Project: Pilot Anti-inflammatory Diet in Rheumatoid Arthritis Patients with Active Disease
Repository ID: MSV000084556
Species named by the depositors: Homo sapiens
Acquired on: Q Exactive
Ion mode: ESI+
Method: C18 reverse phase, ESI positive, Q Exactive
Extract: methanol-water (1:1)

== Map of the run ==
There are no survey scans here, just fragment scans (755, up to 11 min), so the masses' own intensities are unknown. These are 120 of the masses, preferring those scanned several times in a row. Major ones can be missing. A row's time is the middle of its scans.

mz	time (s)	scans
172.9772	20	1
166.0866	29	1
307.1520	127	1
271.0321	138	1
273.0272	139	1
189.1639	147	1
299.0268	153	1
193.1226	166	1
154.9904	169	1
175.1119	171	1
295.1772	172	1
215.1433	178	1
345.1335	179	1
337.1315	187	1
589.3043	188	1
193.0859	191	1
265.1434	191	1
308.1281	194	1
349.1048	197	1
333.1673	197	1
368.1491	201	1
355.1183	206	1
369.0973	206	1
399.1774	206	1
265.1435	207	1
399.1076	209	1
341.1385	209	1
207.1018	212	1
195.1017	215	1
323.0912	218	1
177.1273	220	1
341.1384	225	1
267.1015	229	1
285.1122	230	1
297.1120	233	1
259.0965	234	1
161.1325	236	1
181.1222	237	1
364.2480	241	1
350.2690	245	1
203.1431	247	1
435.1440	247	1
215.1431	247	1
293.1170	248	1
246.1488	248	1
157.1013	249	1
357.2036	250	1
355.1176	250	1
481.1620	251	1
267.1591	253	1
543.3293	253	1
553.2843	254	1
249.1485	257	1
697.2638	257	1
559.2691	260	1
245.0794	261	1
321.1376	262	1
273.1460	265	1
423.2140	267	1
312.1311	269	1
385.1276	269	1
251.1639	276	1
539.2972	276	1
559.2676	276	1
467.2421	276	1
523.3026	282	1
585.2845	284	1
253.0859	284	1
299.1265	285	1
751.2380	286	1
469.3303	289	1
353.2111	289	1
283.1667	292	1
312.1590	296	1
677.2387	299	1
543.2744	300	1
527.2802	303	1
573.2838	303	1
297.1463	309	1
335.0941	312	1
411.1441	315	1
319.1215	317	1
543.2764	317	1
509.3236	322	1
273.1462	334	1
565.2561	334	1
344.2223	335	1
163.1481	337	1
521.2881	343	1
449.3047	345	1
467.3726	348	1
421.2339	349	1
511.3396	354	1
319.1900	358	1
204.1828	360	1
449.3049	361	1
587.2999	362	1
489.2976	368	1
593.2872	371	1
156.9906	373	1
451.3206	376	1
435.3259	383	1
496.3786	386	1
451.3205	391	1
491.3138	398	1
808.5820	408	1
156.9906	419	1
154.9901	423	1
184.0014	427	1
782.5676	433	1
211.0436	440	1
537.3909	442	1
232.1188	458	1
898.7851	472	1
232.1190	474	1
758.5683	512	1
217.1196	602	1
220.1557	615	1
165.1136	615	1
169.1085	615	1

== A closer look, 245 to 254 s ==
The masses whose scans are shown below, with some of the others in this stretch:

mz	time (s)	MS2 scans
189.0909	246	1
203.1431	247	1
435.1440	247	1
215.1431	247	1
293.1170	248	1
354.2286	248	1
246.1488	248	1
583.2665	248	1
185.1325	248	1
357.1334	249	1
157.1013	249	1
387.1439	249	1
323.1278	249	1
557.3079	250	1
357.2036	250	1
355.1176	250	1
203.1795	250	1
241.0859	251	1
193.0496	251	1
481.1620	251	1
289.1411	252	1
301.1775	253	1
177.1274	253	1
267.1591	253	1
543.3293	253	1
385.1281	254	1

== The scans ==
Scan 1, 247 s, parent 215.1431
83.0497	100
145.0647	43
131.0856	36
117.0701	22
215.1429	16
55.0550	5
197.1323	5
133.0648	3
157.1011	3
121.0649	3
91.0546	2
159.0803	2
Ion formula C15H19O+; adduct and structure open. (p = 1.00).
Fragment ions: 55.0550 = C4H7+ | 83.0497 = C5H7O+ | 117.0701 = C9H9+ (loss of C6H10O) | 131.0856 = C10H11+ (loss of C5H8O) | 145.0647 = C10H9O+ (loss of C5H10) | 197.1323 = C15H17+ (loss of H2O) | 215.1429 = C15H19O+ (precursor)

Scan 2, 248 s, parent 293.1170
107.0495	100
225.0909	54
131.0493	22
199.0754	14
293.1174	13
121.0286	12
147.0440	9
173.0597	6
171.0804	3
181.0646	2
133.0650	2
Ion formula C19H17O3+; adduct and structure open. (p = 0.99).
Fragment ions: 107.0495 = C7H7O+ | 121.0286 = C7H5O2+ | 131.0493 = C9H7O+ | 147.0440 = C9H7O2+ | 173.0597 = C11H9O2+ | 199.0754 = C13H11O2+ (loss of C6H6O) | 225.0909 = C15H13O2+ (loss of C4H4O) | 293.1174 = C19H17O3+ (precursor)

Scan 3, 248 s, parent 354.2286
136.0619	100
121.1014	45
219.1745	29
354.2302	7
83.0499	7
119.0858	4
Candidate ion formulas, none certain: C20H28N5O+, score 0.87. Top candidate: [M+H]+ of C20H27N5O. If C20H28N5O+: assigned ions: 219.1745 C15H23O+, 136.0619 C5H6N5+, 121.1014 C9H13+, 119.0858 C9H11+, 83.0499 C5H7O+.

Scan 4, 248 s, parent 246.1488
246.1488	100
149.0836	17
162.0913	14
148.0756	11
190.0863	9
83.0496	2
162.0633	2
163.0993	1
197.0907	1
Likely formula C15H19NO2 ([M+H]+, ion C15H20NO2+). (p = 0.92).
Possible structures for C15H19NO2 [M+H]+ (probability): COc1ccc2c(c1)CCCN2C(=O)C=C(C)C (in silico) 0.07 | N-[2-(4-methoxyphenyl)ethenyl]-N,3-dimethylbut-2-enamide, COc1ccc(C=CN(C)C(=O)C=C(C)C)cc1 0.06 | COc1ccc2c(c1)CCCN2C(=O)C1CC1C 0.03 | something else 0.84
Fragment ions: 83.0496 = C5H7O+ | 148.0756 = C9H10NO+ (loss of C6H10O) | 149.0836 = C9H11NO+• | 162.0913 = C10H12NO+ (loss of C5H8O) | 190.0863 = C11H12NO2+ (loss of C4H8) | 246.1488 = C15H20NO2+ (precursor)

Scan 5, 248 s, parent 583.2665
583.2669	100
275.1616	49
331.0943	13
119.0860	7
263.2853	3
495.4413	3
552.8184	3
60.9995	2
Candidate ion formulas, none certain: C34H40NaO7+, score 0.23. Fragments with one fitting formula: 119.0860 C9H11+.

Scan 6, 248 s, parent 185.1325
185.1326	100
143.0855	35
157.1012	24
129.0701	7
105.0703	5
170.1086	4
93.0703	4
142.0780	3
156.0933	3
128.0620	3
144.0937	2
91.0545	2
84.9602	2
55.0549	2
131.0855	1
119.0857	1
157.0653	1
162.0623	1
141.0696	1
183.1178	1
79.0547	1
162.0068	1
Ion formula C14H17+; adduct and structure open. (p = 1.00).
Fragment ions: 55.0549 = C4H7+ | 91.0545 = C7H7+ (loss of C7H10) | 93.0703 = C7H9+ (loss of C7H8) | 105.0703 = C8H9+ (loss of C6H8) | 129.0701 = C10H9+ (loss of C4H8) | 131.0855 = C10H11+ (loss of C4H6) | 143.0855 = C11H11+ (loss of C3H6) | 157.1012 = C12H13+ (loss of C2H4) | 170.1086 = C13H14+• | 185.1326 = C14H17+ (precursor)

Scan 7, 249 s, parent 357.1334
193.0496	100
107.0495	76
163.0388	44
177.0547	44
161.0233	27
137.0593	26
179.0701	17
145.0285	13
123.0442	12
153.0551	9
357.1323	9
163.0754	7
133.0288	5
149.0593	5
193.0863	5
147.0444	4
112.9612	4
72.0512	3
Ion formula C20H21O6+; adduct and structure open. (p = 0.97).
Fragment ions: 107.0495 = C7H7O+ | 123.0442 = C7H7O2+ | 133.0288 = C8H5O2+ | 137.0593 = C8H9O2+ | 145.0285 = C9H5O2+ | 149.0593 = C9H9O2+ | 153.0551 = C8H9O3+ | 161.0233 = C9H5O3+ | 163.0388 = C9H7O3+ | 163.0754 = C10H11O2+ | 177.0547 = C10H9O3+ | 179.0701 = C10H11O3+ | 193.0496 = C10H9O4+ | 193.0863 = C11H13O3+ | 357.1323 = C20H21O6+ (precursor)

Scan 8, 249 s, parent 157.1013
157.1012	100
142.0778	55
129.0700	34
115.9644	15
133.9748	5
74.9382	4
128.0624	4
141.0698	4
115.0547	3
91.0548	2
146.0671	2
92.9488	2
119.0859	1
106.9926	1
Ion formula C12H13+; adduct and structure open. (p = 1.00).
Fragment ions: 115.0547 = C9H7+ (loss of C3H6) | 129.0700 = C10H9+ (loss of C2H4) | 141.0698 = C11H9+ (loss of CH4) | 142.0778 = C11H10+• | 157.1012 = C12H13+ (precursor)

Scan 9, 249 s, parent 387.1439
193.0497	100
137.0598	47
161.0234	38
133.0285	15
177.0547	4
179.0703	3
Ion formula C21H23O7+; adduct and structure open. (p = 0.97). Likely class: Diarylheptanoids.
Fragment ions: 133.0285 = C8H5O2+ | 137.0598 = C8H9O2+ | 161.0234 = C9H5O3+ | 193.0497 = C10H9O4+

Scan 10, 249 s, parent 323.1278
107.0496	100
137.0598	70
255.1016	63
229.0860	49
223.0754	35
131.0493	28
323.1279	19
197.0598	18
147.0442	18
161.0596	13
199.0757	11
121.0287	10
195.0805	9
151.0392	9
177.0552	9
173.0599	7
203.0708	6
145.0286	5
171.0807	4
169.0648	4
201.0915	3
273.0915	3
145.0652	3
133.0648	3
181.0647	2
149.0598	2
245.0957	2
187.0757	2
Likely formula C20H18O4 ([M+H]+, ion C20H19O4+). (p = 0.82).
Possible structures for C20H18O4 [M+H]+ (probability): COc1cc(C=CC(=O)C=CC=Cc2ccc(O)cc2)ccc1O 0.41 | COc1cc(C=CC=CC(=O)C=Cc2ccc(O)cc2)ccc1O 0.05 | something else 0.54
Fragment ions: 107.0496 = C7H7O+ | 121.0287 = C7H5O2+ | 131.0493 = C9H7O+ | 137.0598 = C8H9O2+ | 145.0286 = C9H5O2+ | 147.0442 = C9H7O2+ | 151.0392 = C8H7O3+ | 161.0596 = C10H9O2+ | 169.0648 = C12H9O+ | 171.0807 = C12H11O+ | 173.0599 = C11H9O2+ | 177.0552 = C10H9O3+ | 195.0805 = C14H11O+ | 197.0598 = C13H9O2+ | 199.0757 = C13H11O2+ | 203.0708 = C12H11O3+ | 223.0754 = C15H11O2+ | 229.0860 = C14H13O3+ (loss of C6H6O) | 255.1016 = C16H15O3+ (loss of C4H4O) | 323.1279 = C20H19O4+ (precursor)

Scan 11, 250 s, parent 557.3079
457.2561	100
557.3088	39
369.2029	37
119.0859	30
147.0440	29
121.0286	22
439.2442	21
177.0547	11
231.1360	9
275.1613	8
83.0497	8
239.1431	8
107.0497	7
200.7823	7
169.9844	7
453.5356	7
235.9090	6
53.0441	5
Candidate ion formulas, none certain: C30H46NaO8+, score 0.54; C27H45N2O10+, score 0.09. Top candidate: [M+Na]+ of C30H46O8. If C30H46NaO8+: peaks explained: 457.2561 C25H38NaO6+, 369.2029 C21H30NaO4+, 275.1613 C15H24NaO3+, 239.1431 C17H19O+, 231.1360 C13H20NaO2+, 177.0547 C10H9O3+, 147.0440 C9H7O2+, 121.0286 C7H5O2+, 119.0859 C9H11+, 107.0497 C7H7O+, 83.0497 C5H7O+.

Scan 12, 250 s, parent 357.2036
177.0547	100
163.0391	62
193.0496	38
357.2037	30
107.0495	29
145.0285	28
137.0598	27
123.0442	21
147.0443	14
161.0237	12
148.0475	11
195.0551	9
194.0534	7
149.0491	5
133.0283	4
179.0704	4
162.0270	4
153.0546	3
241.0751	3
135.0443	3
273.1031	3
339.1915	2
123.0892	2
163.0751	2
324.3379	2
Ion formula probably C20H30NaO4+. (p = 0.67).
Fragment ions: 107.0495 = C7H7O+ | 123.0442 = C7H7O2+ | 137.0598 = C8H9O2+ | 145.0285 = C9H5O2+ | 147.0443 = C9H7O2+ | 161.0237 = C9H5O3+ | 163.0391 = C9H7O3+ | 177.0547 = C10H9O3+ | 193.0496 = C10H9O4+ | 357.2037 = C20H30NaO4+ (precursor)

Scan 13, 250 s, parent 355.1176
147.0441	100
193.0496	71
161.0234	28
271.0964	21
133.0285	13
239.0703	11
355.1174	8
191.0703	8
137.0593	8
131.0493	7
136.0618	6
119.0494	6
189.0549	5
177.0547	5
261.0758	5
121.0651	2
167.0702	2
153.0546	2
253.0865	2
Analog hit: Demethoxycurcumin | COc1cc(C=CC(=O)CC(=O)C=Cc2ccc(O)cc2)ccc1O | [M+H]+ | delta +15.9949 | +O. Likely C20H18O6, observed as [M+H]+. Reads as an extra oxygen (hydroxylated or oxidized form). The link is tentative.
Fragment ions: 119.0494 = C8H7O+ | 121.0651 = C8H9O+ | 131.0493 = C9H7O+ | 133.0285 = C8H5O2+ | 137.0593 = C8H9O2+ | 147.0441 = C9H7O2+ | 153.0546 = C8H9O3+ | 161.0234 = C9H5O3+ | 167.0702 = C9H11O3+ | 177.0547 = C10H9O3+ | 189.0549 = C11H9O3+ | 191.0703 = C11H11O3+ | 193.0496 = C10H9O4+ | 239.0703 = C15H11O3+ | 261.0758 = C14H13O5+ (loss of C6H6O) | 271.0964 = C16H15O4+ (loss of C4H4O2) | 355.1174 = C20H19O6+ (precursor)

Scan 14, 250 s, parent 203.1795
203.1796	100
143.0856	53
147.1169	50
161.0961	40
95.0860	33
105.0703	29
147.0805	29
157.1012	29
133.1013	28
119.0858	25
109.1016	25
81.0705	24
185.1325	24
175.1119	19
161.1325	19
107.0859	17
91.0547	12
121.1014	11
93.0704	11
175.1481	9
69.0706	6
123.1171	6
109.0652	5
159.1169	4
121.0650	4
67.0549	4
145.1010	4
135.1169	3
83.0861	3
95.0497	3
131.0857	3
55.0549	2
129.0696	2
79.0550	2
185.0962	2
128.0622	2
Ion formula C15H23+; adduct and structure open. (p = 1.00).
Fragment ions: 55.0549 = C4H7+ | 67.0549 = C5H7+ | 69.0706 = C5H9+ | 79.0550 = C6H7+ | 81.0705 = C6H9+ | 83.0861 = C6H11+ | 91.0547 = C7H7+ | 93.0704 = C7H9+ | 95.0860 = C7H11+ | 105.0703 = C8H9+ (loss of C7H14) | 107.0859 = C8H11+ (loss of C7H12) | 109.1016 = C8H13+ (loss of C7H10) | 119.0858 = C9H11+ (loss of C6H12) | 121.1014 = C9H13+ (loss of C6H10) | 123.1171 = C9H15+ (loss of C6H8) | 131.0857 = C10H11+ (loss of C5H12) | 133.1013 = C10H13+ (loss of C5H10) | 135.1169 = C10H15+ (loss of C5H8) | 145.1010 = C11H13+ (loss of C4H10) | 147.1169 = C11H15+ (loss of C4H8) | 159.1169 = C12H15+ (loss of C3H8) | 161.1325 = C12H17+ (loss of C3H6) | 175.1481 = C13H19+ (loss of C2H4) | 203.1796 = C15H23+ (precursor)

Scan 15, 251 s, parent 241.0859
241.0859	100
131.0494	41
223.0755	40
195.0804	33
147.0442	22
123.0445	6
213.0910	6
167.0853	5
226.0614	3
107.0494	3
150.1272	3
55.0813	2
Tentatively Phenoxodiol, Oc1ccc(C2=Cc3ccc(O)cc3OC2)cc1 (C15H12O3, [M+H]+). (p = 0.65).
Possible structures for C15H12O3 [M+H]+ (probability): Phenoxodiol, Oc1ccc(C2=Cc3ccc(O)cc3OC2)cc1 0.65 | 2-(4-hydroxyphenyl)-4H-chromen-7-ol, Oc1ccc(C2=CCc3ccc(O)cc3O2)cc1 0.11 | 5-[3-(4-hydroxyphenyl)propa-1,2-dienyl]benzene-1,3-diol, Oc1ccc(C=C=Cc2cc(O)cc(O)c2)cc1 0.05 | 4-(2H-chromen-3-yl)benzene-1,3-diol, Oc1ccc(C2=Cc3ccccc3OC2)c(O)c1 0.04 | 2-(3-hydroxyphenyl)-2H-chromen-7-ol, Oc1cccc(C2C=Cc3ccc(O)cc3O2)c1 0.03 | something else 0.12
Fragment ions: 107.0494 = C7H7O+ | 123.0445 = C7H7O2+ | 131.0494 = C9H7O+ | 147.0442 = C9H7O2+ (loss of C6H6O) | 167.0853 = C13H11+ (loss of C2H2O3) | 195.0804 = C14H11O+ (loss of CH2O2) | 213.0910 = C14H13O2+ (loss of CO) | 223.0755 = C15H11O2+ (loss of H2O) | 241.0859 = C15H13O3+ (precursor)

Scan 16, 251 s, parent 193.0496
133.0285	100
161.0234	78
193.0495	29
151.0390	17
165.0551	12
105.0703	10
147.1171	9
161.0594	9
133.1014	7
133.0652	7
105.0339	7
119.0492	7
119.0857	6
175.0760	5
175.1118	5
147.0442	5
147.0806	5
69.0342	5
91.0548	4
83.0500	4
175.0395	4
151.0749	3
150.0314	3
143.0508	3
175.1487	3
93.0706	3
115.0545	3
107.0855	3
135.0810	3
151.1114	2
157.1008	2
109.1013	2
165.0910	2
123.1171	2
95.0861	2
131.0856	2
Ion formula C10H9O4+; adduct and structure open. (p = 1.00).
Fragment ions: 69.0342 = C4H5O+ | 91.0548 = C7H7+ | 105.0339 = C7H5O+ (loss of C3H4O3) | 105.0703 = C8H9+ (loss of C2O4) | 119.0492 = C8H7O+ (loss of C2H2O3) | 133.0285 = C8H5O2+ (loss of C2H4O2) | 147.0442 = C9H7O2+ (loss of CH2O2) | 151.0390 = C8H7O3+ (loss of C2H2O) | 161.0234 = C9H5O3+ (loss of CH4O) | 165.0551 = C9H9O3+ (loss of CO) | 175.0395 = C10H7O3+ (loss of H2O) | 193.0495 = C10H9O4+ (precursor)

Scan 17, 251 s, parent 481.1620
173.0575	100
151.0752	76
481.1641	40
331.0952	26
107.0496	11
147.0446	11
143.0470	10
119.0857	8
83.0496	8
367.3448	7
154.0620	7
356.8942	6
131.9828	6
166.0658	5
Fragments with one fitting formula: 119.0857 C9H11+, 107.0496 C7H7O+, 83.0496 C5H7O+.

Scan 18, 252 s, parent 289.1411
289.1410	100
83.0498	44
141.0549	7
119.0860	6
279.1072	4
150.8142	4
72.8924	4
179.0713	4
Ion formula probably C15H22NaO4+. (p = 0.70).
Possible structures for C15H22O4 [M+Na]+ (probability): CC(=O)OC1C(C)=CC(C)(C)C1(O)C(=O)C=C(C)C 0.16 | something else 0.84
Fragment ions: 83.0498 = C5H7O+ | 119.0860 = C9H11+ | 141.0549 = C7H9O3+ | 179.0713 = C10H11O3+ | 289.1410 = C15H22NaO4+ (precursor)

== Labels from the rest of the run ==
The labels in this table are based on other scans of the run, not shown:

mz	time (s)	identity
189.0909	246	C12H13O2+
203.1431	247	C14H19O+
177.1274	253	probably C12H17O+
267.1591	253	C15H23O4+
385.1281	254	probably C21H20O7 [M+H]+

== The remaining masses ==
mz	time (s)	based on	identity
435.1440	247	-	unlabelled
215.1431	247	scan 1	C15H19O+
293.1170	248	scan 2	C19H17O3+
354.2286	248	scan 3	unlabelled
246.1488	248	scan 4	probably C15H19NO2 [M+H]+
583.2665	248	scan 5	unlabelled
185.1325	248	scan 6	C14H17+
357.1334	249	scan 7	C20H21O6+
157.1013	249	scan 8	C12H13+
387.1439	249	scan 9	C21H23O7+
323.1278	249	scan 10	probably C20H18O4 [M+H]+
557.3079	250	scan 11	unlabelled
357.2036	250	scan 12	tentatively C20H30NaO4+
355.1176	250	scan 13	probably C20H18O6 [M+H]+
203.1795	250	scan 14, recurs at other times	C15H23+ (perhaps background, or a peak's tail)
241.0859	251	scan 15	tentatively Phenoxodiol, C15H12O3 [M+H]+
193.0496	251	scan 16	C10H9O4+
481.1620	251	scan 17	unlabelled
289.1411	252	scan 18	tentatively C15H22NaO4+
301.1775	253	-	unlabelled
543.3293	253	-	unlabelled